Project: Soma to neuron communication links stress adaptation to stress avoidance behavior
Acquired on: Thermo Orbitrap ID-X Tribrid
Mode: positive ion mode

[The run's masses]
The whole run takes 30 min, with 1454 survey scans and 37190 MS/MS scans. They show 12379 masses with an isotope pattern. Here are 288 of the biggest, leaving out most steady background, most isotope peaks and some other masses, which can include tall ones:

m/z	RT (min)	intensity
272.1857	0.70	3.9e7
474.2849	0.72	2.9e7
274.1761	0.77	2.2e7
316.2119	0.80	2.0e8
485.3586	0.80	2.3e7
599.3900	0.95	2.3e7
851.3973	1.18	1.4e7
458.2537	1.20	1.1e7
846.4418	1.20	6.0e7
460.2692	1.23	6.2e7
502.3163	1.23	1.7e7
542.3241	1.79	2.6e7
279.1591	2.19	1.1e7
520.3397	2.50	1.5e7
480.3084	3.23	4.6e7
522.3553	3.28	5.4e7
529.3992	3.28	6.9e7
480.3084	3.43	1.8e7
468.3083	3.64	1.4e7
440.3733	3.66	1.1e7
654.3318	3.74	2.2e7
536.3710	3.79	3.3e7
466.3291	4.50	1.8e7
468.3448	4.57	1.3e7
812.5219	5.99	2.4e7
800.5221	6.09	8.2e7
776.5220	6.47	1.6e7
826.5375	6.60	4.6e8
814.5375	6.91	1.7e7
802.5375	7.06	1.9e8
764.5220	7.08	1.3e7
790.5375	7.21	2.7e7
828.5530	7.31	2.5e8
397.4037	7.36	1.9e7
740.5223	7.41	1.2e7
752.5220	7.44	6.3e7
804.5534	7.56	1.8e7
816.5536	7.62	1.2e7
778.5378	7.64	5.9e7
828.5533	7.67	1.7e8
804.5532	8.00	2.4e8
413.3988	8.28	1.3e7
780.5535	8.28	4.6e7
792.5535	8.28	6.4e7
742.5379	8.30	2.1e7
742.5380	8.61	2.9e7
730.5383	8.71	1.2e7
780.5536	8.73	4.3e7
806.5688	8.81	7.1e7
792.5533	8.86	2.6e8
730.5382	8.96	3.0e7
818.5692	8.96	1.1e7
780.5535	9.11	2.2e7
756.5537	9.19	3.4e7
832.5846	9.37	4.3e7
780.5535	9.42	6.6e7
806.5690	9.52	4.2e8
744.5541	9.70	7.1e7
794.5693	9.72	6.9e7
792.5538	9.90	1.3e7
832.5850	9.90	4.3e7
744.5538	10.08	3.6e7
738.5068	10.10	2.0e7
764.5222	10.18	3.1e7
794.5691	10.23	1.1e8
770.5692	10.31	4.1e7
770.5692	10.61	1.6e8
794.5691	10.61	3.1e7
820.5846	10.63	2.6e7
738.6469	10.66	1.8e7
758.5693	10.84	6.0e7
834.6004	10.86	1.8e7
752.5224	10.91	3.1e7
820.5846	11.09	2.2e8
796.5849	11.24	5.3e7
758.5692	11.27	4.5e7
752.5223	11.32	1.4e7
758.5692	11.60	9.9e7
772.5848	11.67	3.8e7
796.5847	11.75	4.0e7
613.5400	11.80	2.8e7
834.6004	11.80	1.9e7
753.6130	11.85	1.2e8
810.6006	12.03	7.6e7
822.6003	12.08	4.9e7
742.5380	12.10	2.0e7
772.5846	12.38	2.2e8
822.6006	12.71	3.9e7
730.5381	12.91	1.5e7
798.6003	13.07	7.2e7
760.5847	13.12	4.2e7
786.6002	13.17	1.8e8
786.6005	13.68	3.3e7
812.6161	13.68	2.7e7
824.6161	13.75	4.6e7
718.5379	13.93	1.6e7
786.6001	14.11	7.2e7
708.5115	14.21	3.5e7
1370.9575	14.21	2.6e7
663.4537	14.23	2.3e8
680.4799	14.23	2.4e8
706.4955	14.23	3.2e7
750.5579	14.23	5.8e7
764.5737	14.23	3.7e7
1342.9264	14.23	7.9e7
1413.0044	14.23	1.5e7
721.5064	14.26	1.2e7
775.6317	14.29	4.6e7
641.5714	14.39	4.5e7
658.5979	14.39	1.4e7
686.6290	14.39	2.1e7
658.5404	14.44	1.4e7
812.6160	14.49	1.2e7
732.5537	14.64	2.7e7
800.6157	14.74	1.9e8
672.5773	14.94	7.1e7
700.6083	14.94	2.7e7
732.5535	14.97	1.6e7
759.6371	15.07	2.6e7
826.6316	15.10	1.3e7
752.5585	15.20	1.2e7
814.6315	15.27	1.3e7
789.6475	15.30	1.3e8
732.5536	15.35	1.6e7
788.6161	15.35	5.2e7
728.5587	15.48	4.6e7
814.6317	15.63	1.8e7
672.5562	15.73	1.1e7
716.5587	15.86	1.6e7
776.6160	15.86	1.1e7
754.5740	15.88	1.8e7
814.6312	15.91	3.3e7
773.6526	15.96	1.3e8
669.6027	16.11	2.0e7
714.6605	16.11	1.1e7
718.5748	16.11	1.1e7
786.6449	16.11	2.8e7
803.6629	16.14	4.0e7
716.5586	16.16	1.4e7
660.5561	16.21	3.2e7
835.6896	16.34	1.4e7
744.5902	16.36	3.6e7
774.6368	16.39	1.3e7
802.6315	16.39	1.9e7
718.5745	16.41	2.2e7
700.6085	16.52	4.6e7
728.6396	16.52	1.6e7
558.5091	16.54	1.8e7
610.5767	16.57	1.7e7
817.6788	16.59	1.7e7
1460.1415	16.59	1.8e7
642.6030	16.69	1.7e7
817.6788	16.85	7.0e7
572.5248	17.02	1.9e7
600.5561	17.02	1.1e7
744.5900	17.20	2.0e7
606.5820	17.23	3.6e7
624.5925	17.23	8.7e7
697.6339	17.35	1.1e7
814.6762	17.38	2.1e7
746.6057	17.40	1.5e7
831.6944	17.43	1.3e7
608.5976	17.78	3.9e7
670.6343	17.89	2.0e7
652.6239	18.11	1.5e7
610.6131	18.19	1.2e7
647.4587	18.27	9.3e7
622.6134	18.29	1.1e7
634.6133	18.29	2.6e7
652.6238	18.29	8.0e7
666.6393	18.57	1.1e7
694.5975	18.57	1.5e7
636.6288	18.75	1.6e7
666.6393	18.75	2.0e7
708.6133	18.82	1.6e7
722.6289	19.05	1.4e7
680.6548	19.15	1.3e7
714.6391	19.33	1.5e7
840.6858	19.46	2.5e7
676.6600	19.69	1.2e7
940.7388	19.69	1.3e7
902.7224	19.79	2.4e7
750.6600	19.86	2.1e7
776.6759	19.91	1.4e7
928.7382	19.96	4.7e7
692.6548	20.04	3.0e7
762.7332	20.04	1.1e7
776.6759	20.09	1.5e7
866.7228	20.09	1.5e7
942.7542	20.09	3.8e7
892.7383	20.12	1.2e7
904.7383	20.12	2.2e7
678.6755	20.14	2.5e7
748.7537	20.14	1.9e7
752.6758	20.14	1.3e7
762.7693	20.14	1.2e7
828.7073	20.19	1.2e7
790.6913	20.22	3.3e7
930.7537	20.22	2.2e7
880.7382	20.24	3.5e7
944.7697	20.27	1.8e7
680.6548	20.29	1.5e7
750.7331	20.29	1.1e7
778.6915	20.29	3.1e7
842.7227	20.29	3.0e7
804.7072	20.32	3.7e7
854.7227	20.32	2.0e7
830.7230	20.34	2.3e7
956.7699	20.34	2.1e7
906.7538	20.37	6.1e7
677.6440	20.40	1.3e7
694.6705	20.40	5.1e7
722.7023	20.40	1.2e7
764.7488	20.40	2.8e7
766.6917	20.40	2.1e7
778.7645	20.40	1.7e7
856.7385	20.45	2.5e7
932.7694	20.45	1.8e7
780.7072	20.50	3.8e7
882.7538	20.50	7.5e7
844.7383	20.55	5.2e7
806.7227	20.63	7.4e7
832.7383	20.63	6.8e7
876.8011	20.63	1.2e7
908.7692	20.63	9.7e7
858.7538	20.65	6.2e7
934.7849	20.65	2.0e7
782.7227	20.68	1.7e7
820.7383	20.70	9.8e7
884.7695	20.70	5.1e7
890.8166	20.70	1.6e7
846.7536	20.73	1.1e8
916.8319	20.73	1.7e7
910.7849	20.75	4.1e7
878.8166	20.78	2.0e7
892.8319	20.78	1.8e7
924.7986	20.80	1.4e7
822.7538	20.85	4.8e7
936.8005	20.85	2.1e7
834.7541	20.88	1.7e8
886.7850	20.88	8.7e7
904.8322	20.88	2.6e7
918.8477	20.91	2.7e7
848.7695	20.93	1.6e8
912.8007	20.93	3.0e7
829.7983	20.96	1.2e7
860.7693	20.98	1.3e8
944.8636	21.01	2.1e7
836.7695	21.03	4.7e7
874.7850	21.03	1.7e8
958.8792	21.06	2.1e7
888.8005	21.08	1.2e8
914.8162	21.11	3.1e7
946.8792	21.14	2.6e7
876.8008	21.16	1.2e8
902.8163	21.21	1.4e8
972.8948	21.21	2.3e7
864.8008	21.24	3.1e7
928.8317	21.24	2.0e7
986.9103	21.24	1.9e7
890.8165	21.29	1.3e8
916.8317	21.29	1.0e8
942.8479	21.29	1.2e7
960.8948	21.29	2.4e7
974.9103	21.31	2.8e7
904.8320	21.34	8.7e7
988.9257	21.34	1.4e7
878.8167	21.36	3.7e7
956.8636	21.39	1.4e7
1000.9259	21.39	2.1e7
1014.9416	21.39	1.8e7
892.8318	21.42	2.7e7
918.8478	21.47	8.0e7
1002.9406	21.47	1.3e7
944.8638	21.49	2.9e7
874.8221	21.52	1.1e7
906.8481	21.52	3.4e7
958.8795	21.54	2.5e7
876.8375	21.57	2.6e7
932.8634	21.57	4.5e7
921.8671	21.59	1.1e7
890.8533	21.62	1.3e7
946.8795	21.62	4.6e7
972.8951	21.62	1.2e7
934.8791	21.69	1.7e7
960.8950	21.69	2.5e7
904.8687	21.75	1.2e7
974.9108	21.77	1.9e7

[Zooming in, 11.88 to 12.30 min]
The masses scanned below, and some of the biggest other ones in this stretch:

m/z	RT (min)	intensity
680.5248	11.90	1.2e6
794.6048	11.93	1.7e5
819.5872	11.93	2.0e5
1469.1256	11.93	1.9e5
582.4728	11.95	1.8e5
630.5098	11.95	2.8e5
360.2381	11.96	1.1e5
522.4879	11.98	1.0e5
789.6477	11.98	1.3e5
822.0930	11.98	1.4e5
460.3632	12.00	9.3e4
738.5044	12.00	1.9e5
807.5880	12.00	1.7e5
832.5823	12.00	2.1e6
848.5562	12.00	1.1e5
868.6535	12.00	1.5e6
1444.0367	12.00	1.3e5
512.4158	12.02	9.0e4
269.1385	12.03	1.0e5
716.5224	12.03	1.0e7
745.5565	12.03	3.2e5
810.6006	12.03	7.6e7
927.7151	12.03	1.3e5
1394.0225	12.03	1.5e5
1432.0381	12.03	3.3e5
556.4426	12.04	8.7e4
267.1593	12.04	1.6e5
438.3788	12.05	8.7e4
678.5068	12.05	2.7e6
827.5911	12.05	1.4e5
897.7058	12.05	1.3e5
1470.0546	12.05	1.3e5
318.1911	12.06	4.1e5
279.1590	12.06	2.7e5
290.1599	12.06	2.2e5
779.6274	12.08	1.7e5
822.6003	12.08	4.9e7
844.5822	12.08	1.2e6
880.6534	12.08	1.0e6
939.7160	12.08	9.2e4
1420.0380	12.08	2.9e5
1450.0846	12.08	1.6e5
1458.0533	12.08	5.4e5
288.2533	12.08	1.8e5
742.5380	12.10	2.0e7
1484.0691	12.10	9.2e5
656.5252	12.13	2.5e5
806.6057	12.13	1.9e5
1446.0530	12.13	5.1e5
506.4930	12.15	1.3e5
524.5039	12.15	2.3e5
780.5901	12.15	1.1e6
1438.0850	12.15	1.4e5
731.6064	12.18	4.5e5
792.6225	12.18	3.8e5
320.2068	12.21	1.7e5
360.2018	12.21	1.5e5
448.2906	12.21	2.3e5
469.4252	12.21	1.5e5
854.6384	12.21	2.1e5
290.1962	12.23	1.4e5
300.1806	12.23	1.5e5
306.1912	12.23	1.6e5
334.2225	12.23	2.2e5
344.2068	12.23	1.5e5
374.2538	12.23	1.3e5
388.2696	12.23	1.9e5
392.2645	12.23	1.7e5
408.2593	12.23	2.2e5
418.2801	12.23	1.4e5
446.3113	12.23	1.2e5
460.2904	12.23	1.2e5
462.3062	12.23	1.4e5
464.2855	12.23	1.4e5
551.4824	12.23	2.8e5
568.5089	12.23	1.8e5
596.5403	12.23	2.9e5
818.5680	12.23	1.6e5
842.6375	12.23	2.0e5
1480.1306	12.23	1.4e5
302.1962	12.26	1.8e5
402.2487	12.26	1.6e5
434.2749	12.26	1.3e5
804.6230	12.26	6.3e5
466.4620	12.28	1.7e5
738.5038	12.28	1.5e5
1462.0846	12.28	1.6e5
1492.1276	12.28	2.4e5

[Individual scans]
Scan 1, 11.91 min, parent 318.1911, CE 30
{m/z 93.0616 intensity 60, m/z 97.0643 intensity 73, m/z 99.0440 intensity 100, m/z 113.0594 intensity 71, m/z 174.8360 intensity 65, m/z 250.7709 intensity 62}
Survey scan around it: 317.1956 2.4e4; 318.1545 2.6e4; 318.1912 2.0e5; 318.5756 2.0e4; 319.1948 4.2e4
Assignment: Ion formula C15H28NO6+; adduct and structure open. This scan alone may not settle the call.
Peak assignments:
- 113.0594 = C6H9O2+
- 99.0440 = C5H7O2+
- 97.0643 = C6H9O+

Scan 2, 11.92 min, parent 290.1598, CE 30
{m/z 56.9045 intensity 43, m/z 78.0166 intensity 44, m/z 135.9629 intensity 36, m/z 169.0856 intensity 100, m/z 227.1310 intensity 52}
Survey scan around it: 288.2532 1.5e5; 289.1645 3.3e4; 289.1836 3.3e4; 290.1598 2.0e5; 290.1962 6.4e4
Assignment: Ion formula probably C13H24NO6+. This scan alone may not settle the call. Much of the strong signal is not assigned to this ion.

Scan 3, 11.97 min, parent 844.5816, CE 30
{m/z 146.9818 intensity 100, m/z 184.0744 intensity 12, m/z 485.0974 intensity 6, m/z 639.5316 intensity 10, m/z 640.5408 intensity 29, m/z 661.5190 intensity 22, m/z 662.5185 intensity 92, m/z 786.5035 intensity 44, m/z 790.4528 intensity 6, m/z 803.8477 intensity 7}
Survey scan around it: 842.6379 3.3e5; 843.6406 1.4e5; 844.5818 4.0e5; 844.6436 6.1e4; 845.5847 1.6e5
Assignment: C47H84NNaO8P+; most likely C47H84NO8P as [M+Na]+. No structure assigned. Class: Glycerophospholipids. This scan alone may not settle the call.
Peak assignments:
- 786.5035 = C43H74NNaO8P+ (C4H10 lost)
- 661.5190 = C44H69O4+
- 146.9818 = C2H5NaO4P+

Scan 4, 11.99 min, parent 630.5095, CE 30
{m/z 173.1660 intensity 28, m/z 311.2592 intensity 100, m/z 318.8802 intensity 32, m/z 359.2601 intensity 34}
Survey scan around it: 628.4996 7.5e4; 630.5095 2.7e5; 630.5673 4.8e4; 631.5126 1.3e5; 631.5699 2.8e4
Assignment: Ion formula probably C39H68NO5+.

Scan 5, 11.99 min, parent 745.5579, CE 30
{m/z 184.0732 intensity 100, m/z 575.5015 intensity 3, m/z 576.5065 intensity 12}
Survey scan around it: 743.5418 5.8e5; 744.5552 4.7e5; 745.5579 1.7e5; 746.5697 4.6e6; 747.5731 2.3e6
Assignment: Tentatively CCCCCCC=CCCCCCCCC(=O)OCC(COP(=O)(O)OCCN(C)C)OC(=O)CCCCCCCCC=CCCCCCCC or a related isomer (C41H78NO8P, [M+H]+). Class: Glycerophospholipids. The selected precursor is its M+1 isotope peak.

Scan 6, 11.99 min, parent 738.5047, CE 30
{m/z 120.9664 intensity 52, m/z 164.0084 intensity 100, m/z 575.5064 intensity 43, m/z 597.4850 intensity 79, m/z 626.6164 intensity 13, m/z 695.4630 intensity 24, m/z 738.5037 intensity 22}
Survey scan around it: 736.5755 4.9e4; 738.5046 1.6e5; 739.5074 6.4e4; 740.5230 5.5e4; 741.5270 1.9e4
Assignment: C39H74NNaO8P+; most likely C39H74NO8P as [M+Na]+. No structure assigned. Class: Glycerophospholipids.
Peak assignments:
- 738.5037 = C39H74NNaO8P+ precursor
- 695.4630 = C37H69NaO8P+ (C2H5N lost)
- 164.0084 = C2H8NNaO4P+

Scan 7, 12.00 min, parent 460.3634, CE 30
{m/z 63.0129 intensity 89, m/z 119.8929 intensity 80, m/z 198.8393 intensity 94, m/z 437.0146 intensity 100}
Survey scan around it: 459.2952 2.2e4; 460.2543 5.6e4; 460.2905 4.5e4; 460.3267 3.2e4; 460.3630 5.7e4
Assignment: Ion formula probably C25H50NO6+. This scan alone may not settle the call. Much of the strong signal is not assigned to this ion. The spectrum may be mixed.

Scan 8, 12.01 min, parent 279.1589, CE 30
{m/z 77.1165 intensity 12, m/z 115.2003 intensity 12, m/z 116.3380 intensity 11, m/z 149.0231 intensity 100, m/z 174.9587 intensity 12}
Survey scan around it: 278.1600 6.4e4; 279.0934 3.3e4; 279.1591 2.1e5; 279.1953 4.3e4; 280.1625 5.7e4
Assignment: Ion formula C16H23O4+; adduct and structure open. Class: Benzene and substituted derivatives. This scan alone may not settle the call.
Peak assignments:
- 149.0231 = C8H5O3+ (C8H18O lost)
Chance of each structure for C16H22O4 [M+H]+:
- Dibutyl phthalate, CCCCOC(=O)c1ccccc1C(=O)OCCCC, p=23%
- Octyl hydrogen phthalate, CCCCCCCCOC(=O)c1ccccc1C(=O)O, p=5%
- Diisobutyl phthalate, CC(C)COC(=O)c1ccccc1C(=O)OCC(C)C, p=5%
- none of these, p=67%

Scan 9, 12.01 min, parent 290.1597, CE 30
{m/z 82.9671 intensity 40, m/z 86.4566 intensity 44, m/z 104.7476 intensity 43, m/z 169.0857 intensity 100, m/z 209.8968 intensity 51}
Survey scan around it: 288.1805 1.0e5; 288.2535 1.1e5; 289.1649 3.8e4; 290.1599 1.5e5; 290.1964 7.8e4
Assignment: Ion formula probably C13H24NO6+. This scan alone may not settle the call. Much of the strong signal is not assigned to this ion.

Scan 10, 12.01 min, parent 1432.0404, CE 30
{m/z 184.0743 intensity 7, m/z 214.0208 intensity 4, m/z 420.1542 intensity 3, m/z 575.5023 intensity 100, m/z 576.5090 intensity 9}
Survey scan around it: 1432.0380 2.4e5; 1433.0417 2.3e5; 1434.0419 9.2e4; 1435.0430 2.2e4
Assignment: Ion formula probably C78H149N2O16P2+. Another ion of the same compound would help confirm this. Much of the strong signal is not assigned to this ion.

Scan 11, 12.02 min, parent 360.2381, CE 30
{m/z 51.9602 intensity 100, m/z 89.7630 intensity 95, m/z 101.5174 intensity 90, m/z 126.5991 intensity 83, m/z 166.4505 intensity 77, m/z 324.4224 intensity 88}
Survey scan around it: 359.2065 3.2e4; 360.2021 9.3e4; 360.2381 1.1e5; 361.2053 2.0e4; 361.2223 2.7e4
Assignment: Ion formula probably C18H34NO6+. Another ion of the same compound would help confirm this. Much of the strong signal is not assigned to this ion.

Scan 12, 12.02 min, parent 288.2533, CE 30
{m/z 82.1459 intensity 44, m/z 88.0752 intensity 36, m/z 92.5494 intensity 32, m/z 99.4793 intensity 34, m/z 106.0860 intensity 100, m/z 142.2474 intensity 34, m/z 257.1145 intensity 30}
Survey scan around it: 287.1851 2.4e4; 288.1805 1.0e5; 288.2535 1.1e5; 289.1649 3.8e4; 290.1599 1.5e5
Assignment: C16H34NO3+; most likely C16H33NO3 as [M+H]+. No structure assigned. Much of the strong signal is not assigned to this ion.

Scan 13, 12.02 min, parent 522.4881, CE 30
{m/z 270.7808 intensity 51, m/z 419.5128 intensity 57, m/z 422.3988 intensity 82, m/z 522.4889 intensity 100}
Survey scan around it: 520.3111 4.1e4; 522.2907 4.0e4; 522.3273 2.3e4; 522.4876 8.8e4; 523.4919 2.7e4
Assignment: Ion formula probably C33H64NO3+. This scan alone may not settle the call.

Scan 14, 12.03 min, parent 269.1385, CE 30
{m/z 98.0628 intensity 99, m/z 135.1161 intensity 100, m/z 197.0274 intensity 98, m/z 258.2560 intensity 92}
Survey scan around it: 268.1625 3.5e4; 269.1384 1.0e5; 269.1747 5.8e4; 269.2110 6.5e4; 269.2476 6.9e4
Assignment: Ion formula probably C14H21O5+. This scan alone may not settle the call. Much of the strong signal is not assigned to this ion. The spectrum may be mixed.

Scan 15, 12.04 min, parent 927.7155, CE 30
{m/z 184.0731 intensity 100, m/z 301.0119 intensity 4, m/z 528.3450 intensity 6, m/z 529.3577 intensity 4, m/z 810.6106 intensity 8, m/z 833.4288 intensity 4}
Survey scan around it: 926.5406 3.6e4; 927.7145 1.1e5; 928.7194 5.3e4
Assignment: Likely the lipid PC 44:4;O (C52H96NO9P, [M+NH4]+).
Peak assignments:
- 528.3450 = C28H51NO6P+
- 184.0731 = C5H15NO4P+

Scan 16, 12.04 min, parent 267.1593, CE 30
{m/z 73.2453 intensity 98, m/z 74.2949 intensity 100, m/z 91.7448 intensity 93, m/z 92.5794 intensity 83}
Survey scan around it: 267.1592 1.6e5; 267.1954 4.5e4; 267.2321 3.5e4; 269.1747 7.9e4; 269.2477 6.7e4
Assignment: Ion formula C15H23O4+; adduct and structure open. This scan alone may not settle the call. Much of the strong signal is not assigned to this ion.

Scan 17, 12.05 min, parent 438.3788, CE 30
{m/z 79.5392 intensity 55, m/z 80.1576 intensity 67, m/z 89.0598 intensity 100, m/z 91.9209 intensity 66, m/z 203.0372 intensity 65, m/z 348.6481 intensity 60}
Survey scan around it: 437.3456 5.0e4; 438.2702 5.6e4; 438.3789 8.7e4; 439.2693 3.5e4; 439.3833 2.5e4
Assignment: Ion formula probably C23H52NO6+. This scan alone may not settle the call. Much of the strong signal is not assigned to this ion.

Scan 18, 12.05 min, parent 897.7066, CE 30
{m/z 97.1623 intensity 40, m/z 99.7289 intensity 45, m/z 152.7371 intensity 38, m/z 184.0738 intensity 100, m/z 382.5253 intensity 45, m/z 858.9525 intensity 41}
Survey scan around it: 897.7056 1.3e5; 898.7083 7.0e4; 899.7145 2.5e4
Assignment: Ion formula probably C51H98N2O8P+. This scan alone may not settle the call. Much of the strong signal is not assigned to this ion.

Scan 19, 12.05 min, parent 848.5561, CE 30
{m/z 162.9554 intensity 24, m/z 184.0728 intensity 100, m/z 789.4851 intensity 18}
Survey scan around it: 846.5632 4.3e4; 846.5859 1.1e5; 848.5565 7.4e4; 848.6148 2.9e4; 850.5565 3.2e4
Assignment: Likely the lipid PC 38:4 (C46H84NO8P, [M+K]+). Another ion of the same compound would help confirm this.
Peak assignments:
- 162.9554 = C2H5KO4P+

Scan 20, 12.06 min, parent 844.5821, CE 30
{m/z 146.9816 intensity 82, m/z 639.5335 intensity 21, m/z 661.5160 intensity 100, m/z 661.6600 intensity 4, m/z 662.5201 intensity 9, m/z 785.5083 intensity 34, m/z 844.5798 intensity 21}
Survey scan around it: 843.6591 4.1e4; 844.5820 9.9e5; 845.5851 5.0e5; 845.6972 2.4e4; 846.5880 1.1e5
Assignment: C47H84NNaO8P+; most likely C47H84NO8P as [M+Na]+. No structure assigned. Class: Glycerophospholipids.
Peak assignments:
- 844.5798 = C47H84NNaO8P+ precursor
- 785.5083 = C44H75NaO8P+ (C3H9N lost)
- 639.5335 = C42H71O4+
- 146.9816 = C2H5NaO4P+

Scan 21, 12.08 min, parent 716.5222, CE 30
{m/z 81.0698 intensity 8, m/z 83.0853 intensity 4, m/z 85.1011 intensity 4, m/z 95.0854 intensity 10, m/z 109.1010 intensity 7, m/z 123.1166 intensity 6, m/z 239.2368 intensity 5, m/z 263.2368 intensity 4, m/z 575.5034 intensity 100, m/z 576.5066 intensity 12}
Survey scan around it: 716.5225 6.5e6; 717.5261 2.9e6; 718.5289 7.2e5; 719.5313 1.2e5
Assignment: Appears at about the same time as scan 6, and the two masses fit one molecule, C39H74NO8P, as [M+Na]+ there and [M+H]+ here. [M+H]+ of PE 34:2, C39H74NO8P (rule-based lipid annotation).
Peak assignments:
- 575.5034 = C37H67O4+ (C2H8NO4P lost)
- 263.2368 = C18H31O+
- 239.2368 = C16H31O+
- 123.1166 = C9H15+
- 109.1010 = C8H13+
- 95.0854 = C7H11+
- 81.0698 = C6H9+

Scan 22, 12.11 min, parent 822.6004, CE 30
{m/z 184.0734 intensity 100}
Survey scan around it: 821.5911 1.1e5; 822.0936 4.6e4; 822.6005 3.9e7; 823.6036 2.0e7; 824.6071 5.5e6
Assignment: Elutes with scan 3, and together they fit one molecule, C47H84NO8P, as [M+Na]+ there and [M+H]+ here. The ion is then C47H85NO8P+.
Peak assignments:
- 184.0734 = C5H15NO4P+

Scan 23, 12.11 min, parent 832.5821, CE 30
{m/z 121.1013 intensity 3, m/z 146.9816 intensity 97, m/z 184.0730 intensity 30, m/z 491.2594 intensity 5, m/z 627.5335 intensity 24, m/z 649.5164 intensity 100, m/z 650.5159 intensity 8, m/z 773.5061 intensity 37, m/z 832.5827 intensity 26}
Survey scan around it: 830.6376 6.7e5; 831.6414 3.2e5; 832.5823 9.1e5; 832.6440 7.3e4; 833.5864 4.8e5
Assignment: C46H84NNaO8P+; most likely C46H84NO8P as [M+Na]+. No structure assigned. Class: Glycerophospholipids.
Peak assignments:
- 832.5827 = C46H84NNaO8P+ precursor
- 773.5061 = C43H75NaO8P+ (C3H9N lost)
- 627.5335 = C41H71O4+
- 146.9816 = C2H5NaO4P+

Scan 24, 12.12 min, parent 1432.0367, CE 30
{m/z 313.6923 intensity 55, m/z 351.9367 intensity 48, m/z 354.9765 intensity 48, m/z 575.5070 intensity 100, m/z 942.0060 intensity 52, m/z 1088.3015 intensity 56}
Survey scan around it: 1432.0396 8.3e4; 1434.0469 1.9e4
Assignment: Appears at about the same time as scan 21, and together they fit one molecule, C39H74NO8P, as [M+H]+ there and [2M+H]+ here. So this ion is probably C78H149N2O16P2+.

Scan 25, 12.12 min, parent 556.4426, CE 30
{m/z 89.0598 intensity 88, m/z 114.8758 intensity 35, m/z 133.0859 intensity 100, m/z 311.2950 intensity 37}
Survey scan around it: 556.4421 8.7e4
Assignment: Ion formula probably C28H62NO9+.
Peak assignments:
- 133.0859 = C6H13O3+
- 89.0598 = C4H9O2+
Chance of each structure for C28H58O9 [M+NH4]+:
- Octaethylene glycol monododecyl ether, CCCCCCCCCCCCOCCOCCOCCOCCOCCOCCOCCOCCO, p=30%
- CCCCCCOCCOCCOCCOCCOCCOCCOCCOCCOCCCCCC, p=5%
- CCCCCCCOCCOCCOCCOCCOCCOCCOCCOCCOCCCCC, p=4%
- none of these, p=61%

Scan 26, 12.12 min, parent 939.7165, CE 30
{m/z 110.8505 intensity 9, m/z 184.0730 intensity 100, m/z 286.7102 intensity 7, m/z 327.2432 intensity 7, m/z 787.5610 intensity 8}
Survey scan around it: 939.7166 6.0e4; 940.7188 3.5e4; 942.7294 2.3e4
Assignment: Ion formula probably C53H100N2O9P+.
Peak assignments:
- 184.0730 = C5H15NO4P+

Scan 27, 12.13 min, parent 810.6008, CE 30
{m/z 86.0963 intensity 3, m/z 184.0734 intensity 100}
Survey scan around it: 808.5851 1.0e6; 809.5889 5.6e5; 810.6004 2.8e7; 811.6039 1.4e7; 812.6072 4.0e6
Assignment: Comes out with scan 19, and together they fit one molecule, C46H84NO8P, as [M+K]+ there and [M+H]+ here. That would make the ion C46H85NO8P+.
Peak assignments:
- 184.0734 = C5H15NO4P+

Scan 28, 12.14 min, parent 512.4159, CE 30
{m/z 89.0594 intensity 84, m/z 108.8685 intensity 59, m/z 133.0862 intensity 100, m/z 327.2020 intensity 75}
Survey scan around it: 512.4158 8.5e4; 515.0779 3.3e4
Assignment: C26H58NO8+; most likely C26H54O8 as [M+NH4]+. No structure assigned. Class: Organooxygen compounds.
Peak assignments:
- 133.0862 = C6H13O3+
- 89.0594 = C4H9O2+
Chance of each structure for C26H54O8 [M+NH4]+:
- Dodecylheptaglycol, CCCCCCCCCCCCOCCOCCOCCOCCOCCOCCOCCO, p=35%
- CCCCCCOCCOCCOCCOCCOCCOCCOCCOCCCCCC, p=8%
- CCCCCCCOCCOCCOCCOCCOCCOCCOCCOCCCCC, p=6%
- none of these, p=51%

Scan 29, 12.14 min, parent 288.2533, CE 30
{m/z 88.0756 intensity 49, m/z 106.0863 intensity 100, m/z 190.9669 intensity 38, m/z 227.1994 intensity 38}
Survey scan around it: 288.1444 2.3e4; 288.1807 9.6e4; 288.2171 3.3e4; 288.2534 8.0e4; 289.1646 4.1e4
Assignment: Lauryl diethanolamide, CCCCCCCCCCCC(=O)N(CCO)CCO or a close isomer (C16H33NO3, [M+H]+). Class: Fatty Acyls.
Peak assignments:
- 227.1994 = C14H27O2+ (C2H7NO lost)
- 106.0863 = C4H12NO2+ (C12H22O lost)
- 88.0756 = C4H10NO+
Chance of each structure for C16H33NO3 [M+H]+:
- Lauryl diethanolamide, CCCCCCCCCCCC(=O)N(CCO)CCO, p=16%
- none of these, p=84%

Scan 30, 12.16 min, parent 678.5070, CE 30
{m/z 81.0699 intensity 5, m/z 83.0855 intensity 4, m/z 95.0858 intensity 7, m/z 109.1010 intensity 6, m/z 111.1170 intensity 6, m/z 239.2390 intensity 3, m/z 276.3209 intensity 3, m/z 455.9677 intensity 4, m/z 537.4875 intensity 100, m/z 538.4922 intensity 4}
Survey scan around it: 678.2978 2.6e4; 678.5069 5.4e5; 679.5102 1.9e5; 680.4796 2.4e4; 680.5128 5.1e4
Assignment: PE 31:0, C36H72NO8P, [M+H]+; phosphatidylethanolamine by its class-specific fragments.
Peak assignments:
- 537.4875 = C34H65O4+ (C2H8NO4P lost)
- 111.1170 = C8H15+
- 109.1010 = C8H13+
- 95.0858 = C7H11+
- 83.0855 = C6H11+
- 81.0699 = C6H9+

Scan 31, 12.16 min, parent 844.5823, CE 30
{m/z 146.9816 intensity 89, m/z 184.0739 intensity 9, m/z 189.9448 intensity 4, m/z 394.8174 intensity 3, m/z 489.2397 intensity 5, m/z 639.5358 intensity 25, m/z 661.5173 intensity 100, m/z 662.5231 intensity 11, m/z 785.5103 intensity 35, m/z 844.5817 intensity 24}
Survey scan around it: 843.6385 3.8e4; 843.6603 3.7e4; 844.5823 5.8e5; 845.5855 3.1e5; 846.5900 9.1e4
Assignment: C47H84NNaO8P+; most likely C47H84NO8P as [M+Na]+. No structure assigned. Class: Glycerophospholipids.
Peak assignments:
- 844.5817 = C47H84NNaO8P+ precursor
- 639.5358 = C45H69NO+•
- 146.9816 = C2H5NaO4P+

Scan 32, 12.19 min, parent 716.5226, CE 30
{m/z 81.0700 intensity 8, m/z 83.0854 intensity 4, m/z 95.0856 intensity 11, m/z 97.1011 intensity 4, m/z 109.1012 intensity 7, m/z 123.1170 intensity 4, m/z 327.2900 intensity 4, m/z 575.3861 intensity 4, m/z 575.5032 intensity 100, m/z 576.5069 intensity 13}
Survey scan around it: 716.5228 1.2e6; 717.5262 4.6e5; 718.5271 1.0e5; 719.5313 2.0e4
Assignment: Comes out with scan 6, and the two masses fit one molecule, C39H74NO8P, as [M+Na]+ there and [M+H]+ here. [M+H]+ of PE 34:2, C39H74NO8P (rule-based lipid annotation).
Peak assignments:
- 575.5032 = C37H67O4+ (C2H8NO4P lost)
- 123.1170 = C9H15+
- 109.1012 = C8H13+
- 95.0856 = C7H11+
- 83.0854 = C6H11+
- 81.0700 = C6H9+

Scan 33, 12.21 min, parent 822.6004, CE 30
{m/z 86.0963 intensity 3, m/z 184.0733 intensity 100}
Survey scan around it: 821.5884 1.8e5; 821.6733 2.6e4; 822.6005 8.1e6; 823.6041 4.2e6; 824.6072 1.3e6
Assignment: This mass peaks at the same time as that of scan 3, and together they fit one molecule, C47H84NO8P, as [M+Na]+ there and [M+H]+ here. The ion is then C47H85NO8P+.
Peak assignments:
- 184.0733 = C5H15NO4P+

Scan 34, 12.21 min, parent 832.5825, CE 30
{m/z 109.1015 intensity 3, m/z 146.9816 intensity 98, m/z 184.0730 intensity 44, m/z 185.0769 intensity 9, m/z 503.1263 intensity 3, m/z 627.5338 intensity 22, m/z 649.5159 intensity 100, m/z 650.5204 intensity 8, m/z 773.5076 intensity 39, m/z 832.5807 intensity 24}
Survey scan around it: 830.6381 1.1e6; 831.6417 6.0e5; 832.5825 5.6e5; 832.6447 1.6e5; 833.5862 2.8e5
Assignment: C46H84NNaO8P+; most likely C46H84NO8P as [M+Na]+. No structure assigned. Class: Glycerophospholipids.
Peak assignments:
- 832.5807 = C46H84NNaO8P+ precursor
- 773.5076 = C43H75NaO8P+ (C3H9N lost)
- 627.5338 = C41H71O4+
- 146.9816 = C2H5NaO4P+

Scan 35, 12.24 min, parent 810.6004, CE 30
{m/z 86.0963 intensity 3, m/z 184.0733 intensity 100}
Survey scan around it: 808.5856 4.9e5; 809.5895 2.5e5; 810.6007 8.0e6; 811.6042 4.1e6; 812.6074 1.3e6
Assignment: Comes out with scan 19, and together they fit one molecule, C46H84NO8P, as [M+K]+ there and [M+H]+ here. So this ion is probably C46H85NO8P+.
Peak assignments:
- 184.0733 = C5H15NO4P+

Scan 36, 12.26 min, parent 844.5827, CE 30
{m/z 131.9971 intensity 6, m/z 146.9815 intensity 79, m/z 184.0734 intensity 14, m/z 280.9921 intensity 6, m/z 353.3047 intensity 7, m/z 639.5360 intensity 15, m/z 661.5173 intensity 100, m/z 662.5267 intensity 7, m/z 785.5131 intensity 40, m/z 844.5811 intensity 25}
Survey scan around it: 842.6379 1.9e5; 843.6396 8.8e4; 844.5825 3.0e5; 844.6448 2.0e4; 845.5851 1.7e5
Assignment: C47H84NNaO8P+; most likely C47H84NO8P as [M+Na]+. No structure assigned. Class: Glycerophospholipids.
Peak assignments:
- 844.5811 = C47H84NNaO8P+ precursor
- 639.5360 = C45H69NO+•
- 353.3047 = C22H41O3+
- 146.9815 = C2H5NaO4P+

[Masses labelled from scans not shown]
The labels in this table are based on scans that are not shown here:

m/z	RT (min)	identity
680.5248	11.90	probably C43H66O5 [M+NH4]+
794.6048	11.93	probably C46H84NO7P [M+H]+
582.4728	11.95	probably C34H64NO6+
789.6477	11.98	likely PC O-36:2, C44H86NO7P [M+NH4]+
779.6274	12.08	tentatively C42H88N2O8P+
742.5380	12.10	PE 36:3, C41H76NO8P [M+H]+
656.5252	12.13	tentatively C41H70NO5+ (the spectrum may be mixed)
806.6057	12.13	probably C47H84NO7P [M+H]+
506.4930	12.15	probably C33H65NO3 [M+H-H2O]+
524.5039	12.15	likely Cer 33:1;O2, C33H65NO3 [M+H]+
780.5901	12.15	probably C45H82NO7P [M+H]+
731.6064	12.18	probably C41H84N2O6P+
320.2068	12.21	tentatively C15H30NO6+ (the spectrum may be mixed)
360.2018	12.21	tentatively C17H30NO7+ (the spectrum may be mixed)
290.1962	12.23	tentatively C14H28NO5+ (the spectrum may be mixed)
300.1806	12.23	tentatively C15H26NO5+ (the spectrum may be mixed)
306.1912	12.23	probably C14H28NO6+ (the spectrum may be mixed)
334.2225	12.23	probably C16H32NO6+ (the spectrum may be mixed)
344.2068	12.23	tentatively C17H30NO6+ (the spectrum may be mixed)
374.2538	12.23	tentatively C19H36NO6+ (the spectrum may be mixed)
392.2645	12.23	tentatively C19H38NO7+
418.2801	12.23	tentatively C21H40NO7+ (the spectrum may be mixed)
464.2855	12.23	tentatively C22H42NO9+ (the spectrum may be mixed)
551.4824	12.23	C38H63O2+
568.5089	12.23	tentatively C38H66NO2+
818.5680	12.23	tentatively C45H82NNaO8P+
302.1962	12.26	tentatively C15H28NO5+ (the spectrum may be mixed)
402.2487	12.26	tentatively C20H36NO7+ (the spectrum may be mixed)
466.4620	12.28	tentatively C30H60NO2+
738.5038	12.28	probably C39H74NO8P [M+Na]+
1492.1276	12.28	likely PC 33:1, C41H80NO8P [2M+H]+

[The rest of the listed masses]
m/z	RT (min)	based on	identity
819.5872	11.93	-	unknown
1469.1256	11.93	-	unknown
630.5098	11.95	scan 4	tentatively C39H68NO5+
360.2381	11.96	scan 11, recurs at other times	tentatively C18H34NO6+ (the spectrum may be mixed) (perhaps background, or a peak's tail)
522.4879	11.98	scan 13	tentatively C33H64NO3+
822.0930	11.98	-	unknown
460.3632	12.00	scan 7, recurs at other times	tentatively C25H50NO6+ (the spectrum may be mixed) (perhaps background, or a peak's tail)
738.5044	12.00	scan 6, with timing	probably [M+Na]+ of the molecule that gives 716.5224 (PE 34:2)
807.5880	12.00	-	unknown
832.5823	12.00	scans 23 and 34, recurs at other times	probably C46H84NO8P [M+Na]+ (perhaps background, or a peak's tail)
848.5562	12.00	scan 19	likely PC 38:4, C46H84NO8P [M+K]+
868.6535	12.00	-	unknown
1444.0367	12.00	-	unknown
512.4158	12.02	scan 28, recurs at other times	probably C26H54O8 [M+NH4]+ (perhaps background, or a peak's tail)
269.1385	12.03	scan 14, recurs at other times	tentatively C14H21O5+ (the spectrum may be mixed) (perhaps background, or a peak's tail)
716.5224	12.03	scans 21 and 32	PE 34:2, C39H74NO8P [M+H]+
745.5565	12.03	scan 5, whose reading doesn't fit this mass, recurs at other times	unknown (perhaps background, or a peak's tail)
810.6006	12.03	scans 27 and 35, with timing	probably [M+H]+ of the molecule that gives 848.5562 (likely PC 38:4)
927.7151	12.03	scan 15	likely PC 44:4;O, C52H96NO9P [M+NH4]+
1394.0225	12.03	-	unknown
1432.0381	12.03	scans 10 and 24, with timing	probably [2M+H]+ of the molecule that gives 716.5224 (PE 34:2)
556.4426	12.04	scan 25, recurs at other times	tentatively C28H62NO9+ (perhaps background, or a peak's tail)
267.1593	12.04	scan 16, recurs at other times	probably C15H23O4+ (the spectrum may be mixed) (perhaps background, or a peak's tail)
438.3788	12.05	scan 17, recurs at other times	tentatively C23H52NO6+ (the spectrum may be mixed) (perhaps background, or a peak's tail)
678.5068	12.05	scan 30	PE 31:0, C36H72NO8P [M+H]+
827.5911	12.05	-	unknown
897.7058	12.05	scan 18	tentatively C51H98N2O8P+ (the spectrum may be mixed)
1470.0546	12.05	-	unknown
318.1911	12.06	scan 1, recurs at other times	probably C15H28NO6+ (perhaps background, or a peak's tail)
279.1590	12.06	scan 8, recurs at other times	probably C16H23O4+ (perhaps background, or a peak's tail)
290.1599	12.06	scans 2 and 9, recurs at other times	tentatively C13H24NO6+ (the spectrum may be mixed) (perhaps background, or a peak's tail)
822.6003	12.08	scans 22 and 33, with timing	probably [M+H]+ of the molecule that gives 844.5822 (C47H84NO8P)
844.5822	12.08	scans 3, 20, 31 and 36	probably C47H84NO8P [M+Na]+
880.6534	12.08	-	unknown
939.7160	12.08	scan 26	tentatively C53H100N2O9P+
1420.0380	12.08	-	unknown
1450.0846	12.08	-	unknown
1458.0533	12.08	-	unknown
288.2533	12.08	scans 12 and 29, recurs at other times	Lauryl diethanolamide or an isomer, C16H33NO3 [M+H]+, usually a lab contaminant (perhaps background, or a peak's tail)
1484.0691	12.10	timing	probably [2M+H]+ of the molecule that gives 742.5380 (PE 36:3)
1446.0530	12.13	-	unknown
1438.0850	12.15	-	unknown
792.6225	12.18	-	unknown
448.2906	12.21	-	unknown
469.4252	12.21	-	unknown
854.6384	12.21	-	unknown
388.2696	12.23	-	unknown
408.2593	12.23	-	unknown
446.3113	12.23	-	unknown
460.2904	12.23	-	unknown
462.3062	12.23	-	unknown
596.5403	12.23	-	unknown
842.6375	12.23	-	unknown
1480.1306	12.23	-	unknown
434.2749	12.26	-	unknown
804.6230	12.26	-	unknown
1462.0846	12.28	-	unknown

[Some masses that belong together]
- At 12.00 min, 2 masses probably come from one molecule, likely PC 38:4 (C46H84NO8P): 848.5562 [M+K]+ and 810.6006 [M+H]+.
- At 12.03 min, 3 masses probably come from one molecule, PE 34:2 (C39H74NO8P): 716.5224 [M+H]+, 738.5044 [M+Na]+ and 1432.0381 [2M+H]+.
- At 12.08 min, 2 masses probably come from one molecule, C47H84NO8P: 844.5822 [M+Na]+ and 822.6003 [M+H]+.
- At 12.10 min, 2 masses probably come from one molecule, PE 36:3 (C41H76NO8P): 742.5380 [M+H]+ and 1484.0691 [2M+H]+.